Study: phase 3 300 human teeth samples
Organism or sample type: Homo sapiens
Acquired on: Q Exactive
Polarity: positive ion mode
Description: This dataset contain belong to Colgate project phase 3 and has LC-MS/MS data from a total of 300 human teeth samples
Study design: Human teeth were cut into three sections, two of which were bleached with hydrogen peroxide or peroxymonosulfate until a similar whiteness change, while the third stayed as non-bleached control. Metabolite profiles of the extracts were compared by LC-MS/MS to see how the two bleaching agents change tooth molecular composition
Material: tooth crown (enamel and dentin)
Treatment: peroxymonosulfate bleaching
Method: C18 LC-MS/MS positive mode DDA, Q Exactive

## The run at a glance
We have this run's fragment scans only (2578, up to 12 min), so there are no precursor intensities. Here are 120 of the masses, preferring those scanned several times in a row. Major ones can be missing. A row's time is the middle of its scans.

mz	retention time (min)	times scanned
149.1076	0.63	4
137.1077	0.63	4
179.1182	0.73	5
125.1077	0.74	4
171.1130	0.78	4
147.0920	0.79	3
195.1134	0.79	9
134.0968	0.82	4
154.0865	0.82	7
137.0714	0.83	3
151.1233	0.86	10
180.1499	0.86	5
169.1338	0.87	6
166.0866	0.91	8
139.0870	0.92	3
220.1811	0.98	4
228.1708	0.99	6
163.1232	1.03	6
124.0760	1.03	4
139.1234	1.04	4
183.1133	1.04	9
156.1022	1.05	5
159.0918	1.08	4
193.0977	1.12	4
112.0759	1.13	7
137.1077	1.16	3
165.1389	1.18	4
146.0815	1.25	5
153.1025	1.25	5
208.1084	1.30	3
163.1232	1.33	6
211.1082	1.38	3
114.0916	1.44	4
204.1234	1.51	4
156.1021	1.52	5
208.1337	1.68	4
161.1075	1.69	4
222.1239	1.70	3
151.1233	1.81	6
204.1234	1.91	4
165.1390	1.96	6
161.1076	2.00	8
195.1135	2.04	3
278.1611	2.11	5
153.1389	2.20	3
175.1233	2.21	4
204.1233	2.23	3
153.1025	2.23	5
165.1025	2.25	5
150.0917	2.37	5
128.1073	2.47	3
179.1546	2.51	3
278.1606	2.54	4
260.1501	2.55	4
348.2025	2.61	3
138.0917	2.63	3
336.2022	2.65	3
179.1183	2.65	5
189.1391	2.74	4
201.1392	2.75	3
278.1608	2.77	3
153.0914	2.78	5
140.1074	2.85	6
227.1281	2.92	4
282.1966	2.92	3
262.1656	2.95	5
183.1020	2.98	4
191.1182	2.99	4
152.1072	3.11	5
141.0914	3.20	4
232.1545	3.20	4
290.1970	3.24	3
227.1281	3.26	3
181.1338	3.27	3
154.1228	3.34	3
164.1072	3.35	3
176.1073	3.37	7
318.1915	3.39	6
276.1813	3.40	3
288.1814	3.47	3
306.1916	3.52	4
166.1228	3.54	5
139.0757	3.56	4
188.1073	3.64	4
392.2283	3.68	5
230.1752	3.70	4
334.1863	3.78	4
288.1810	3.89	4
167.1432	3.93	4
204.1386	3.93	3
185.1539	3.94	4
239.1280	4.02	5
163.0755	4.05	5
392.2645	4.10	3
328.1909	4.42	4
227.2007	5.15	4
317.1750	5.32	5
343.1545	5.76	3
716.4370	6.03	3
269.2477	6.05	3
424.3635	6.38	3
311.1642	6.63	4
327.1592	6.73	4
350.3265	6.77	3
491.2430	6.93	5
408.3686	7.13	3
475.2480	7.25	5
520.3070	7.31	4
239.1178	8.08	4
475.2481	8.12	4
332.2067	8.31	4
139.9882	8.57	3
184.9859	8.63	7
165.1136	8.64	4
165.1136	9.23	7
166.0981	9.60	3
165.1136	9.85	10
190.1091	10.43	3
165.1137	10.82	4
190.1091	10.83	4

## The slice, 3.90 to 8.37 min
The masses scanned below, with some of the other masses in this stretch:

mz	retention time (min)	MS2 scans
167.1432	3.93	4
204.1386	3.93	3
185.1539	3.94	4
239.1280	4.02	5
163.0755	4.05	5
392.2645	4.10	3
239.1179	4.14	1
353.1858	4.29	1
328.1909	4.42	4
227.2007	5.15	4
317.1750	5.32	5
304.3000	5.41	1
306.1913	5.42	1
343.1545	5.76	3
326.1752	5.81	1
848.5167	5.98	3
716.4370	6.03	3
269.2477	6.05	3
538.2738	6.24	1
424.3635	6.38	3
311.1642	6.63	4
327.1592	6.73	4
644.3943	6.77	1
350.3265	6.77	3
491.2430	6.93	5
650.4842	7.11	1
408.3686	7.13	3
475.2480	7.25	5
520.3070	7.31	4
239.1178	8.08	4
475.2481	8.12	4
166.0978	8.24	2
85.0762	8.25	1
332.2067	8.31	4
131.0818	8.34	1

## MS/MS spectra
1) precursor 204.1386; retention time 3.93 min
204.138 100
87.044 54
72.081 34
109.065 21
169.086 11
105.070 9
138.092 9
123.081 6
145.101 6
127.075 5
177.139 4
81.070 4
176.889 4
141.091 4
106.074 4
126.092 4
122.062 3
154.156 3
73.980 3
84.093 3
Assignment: Ion formula C13H18NO+; adduct and structure open. (p = 0.99)

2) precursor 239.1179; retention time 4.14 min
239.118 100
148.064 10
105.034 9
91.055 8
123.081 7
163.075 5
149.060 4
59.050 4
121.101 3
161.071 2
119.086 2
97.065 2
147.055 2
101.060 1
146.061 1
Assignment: Fragment formulas: 123.081 C8H11O+, 105.034 C7H5O+, 91.055 C7H7+, 59.050 C3H7O+. C15H15N2O+; most likely C15H14N2O as [M+H]+. No structure assigned. (p = 0.71)

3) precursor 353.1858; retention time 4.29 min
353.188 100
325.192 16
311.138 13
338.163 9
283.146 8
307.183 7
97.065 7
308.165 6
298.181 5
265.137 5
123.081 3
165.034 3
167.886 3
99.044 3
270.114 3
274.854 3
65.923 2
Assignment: C21H25N2O3+; most likely C21H24N2O3 as [M+H]+. No structure assigned. (p = 0.95)

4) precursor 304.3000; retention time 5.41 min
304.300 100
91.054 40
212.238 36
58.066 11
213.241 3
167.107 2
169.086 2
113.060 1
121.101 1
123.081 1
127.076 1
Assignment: Benzododecinium, CCCCCCCCCCCC[N+](C)(C)Cc1ccccc1 or a close isomer (C21H38N, [M]+). (p = 0.95)

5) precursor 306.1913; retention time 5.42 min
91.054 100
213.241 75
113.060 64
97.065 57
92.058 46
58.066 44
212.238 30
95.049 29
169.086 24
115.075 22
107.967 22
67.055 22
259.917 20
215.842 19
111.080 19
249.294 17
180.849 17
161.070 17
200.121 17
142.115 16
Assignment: Best ion formula, uncertain: C14H28NO6+. Another ion of the same compound would help confirm this. (p = 0.74)

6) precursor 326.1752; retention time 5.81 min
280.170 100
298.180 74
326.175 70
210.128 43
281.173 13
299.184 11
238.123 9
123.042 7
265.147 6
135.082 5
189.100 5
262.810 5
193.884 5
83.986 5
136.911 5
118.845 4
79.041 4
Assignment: Assigned product ions: 298.180 C19H24NO2+, 280.170 C19H22NO+, 210.128 C15H16N+. C20H24NO3+; most likely C20H23NO3 as [M+H]+. No structure assigned. (p = 0.90)

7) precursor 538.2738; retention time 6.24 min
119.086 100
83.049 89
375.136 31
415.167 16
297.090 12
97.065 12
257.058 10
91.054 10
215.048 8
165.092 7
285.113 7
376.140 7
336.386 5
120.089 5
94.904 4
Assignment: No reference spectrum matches. No formula scored well. By mass alone: 119.086 C9H11+, 97.065 C6H9O+, 91.054 C7H7+, 83.049 C5H7O+.

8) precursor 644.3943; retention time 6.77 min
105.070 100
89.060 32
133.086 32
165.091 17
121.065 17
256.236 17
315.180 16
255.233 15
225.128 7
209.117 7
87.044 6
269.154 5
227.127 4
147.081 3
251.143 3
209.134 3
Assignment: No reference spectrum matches. Ranked ion formulas (unconfirmed): C32H58N3O8S+, score 0.32. By mass alone: 165.091 C10H13O2+, 133.086 C6H13O3+, 121.065 C8H9O+, 105.070 C8H9+, 89.060 C4H9O2+.

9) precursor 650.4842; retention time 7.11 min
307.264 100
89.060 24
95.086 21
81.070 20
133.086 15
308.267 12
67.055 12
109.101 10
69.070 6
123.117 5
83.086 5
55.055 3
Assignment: C34H68NO10+; most likely C34H64O10 as [M+NH4]+. No structure assigned. (p = 0.92). Class: Fatty Acyls.
Candidates for C34H64O10 [M+NH4]+, with the chance of each:
- CCCCCC=CCC=CCCCCCCCC(=O)OCCOCCOCCOCCOCCOCCOCCOCCO (in silico) (19%)
- not listed (81%)

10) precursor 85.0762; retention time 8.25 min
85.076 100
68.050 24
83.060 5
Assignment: C4H9N2+; most likely C4H8N2 as [M+H]+. No structure assigned. A better scan would help confirm this. (p = 0.87)

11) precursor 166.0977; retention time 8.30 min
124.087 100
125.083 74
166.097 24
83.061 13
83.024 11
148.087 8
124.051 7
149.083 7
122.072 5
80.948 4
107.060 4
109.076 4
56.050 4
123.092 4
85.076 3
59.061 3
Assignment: C8H12N3O+; most likely C8H11N3O as [M+H]+. No structure assigned. (p = 0.88).
Candidates for C8H11N3O [M+H]+, with the chance of each:
- N-(2,5-dimethylpyrimidin-4-yl)acetamide, CC(=O)Nc1nc(C)ncc1C (in silico) (9%)
- CC(=O)Nc1cnc(C)nc1C (in silico) (4%)
- CC(=O)Nc1nc(C)cnc1C (in silico) (4%)
- not listed (83%)

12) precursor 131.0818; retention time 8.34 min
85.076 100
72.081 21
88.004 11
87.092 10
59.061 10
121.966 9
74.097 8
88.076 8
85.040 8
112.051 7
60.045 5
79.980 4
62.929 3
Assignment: C5H11N2O2+; most likely C5H10N2O2 as [M+H]+. No structure assigned. (p = 0.84). Class: Carboxylic acids and derivatives.
Candidates for C5H10N2O2 [M+H]+, with the chance of each:
- O=C(O)C1CCCNN1 (20%)
- 1-amino-l-proline, NN1CCCC1C(=O)O (6%)
- piperazine-2-carboxylic acid, O=C(O)C1CNCCN1 (5%)
- not listed (69%)

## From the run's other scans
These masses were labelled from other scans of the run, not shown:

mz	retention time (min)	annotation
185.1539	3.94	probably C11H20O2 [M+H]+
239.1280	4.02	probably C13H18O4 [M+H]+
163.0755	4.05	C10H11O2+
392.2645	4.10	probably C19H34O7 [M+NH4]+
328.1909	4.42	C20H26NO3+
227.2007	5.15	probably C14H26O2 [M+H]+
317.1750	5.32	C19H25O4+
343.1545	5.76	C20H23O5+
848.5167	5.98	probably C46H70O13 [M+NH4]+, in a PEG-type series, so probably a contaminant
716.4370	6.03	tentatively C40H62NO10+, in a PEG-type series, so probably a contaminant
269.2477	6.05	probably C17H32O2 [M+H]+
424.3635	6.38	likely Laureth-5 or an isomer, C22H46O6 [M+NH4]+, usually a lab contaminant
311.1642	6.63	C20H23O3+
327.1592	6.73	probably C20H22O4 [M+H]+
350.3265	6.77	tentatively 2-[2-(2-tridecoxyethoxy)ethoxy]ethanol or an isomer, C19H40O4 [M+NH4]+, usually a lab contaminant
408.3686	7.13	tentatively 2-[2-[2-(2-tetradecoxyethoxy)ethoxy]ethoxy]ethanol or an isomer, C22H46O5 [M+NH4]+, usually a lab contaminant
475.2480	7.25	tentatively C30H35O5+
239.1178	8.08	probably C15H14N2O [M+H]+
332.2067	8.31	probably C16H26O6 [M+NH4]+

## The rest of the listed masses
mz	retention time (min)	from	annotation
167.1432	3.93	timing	probably [M+H-H2O]+ of the molecule that gives 185.1539 (C11H20O2)
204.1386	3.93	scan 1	C13H18NO+
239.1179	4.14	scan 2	probably C15H14N2O [M+H]+
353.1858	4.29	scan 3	probably C21H24N2O3 [M+H]+
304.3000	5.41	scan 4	Benzododecinium or an isomer, C21H38N [M]+, usually a lab contaminant
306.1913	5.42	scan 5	tentatively C14H28NO6+
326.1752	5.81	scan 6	probably C20H23NO3 [M+H]+
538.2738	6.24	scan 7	unassigned
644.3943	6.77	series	probably a PEG-type polymer or detergent, one of a series with steps of C2H4O
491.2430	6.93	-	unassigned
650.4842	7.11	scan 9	probably C34H64O10 [M+NH4]+
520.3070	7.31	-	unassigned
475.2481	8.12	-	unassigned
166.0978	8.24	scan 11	probably C8H11N3O [M+H]+
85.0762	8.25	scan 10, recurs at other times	probably C4H8N2 [M+H]+ (perhaps background, or a peak's tail)
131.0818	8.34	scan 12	probably C5H10N2O2 [M+H]+

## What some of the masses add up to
- At 3.94 min, 2 masses probably come from one molecule, C11H20O2: 185.1539 [M+H]+ and 167.1432 [M+H-H2O]+.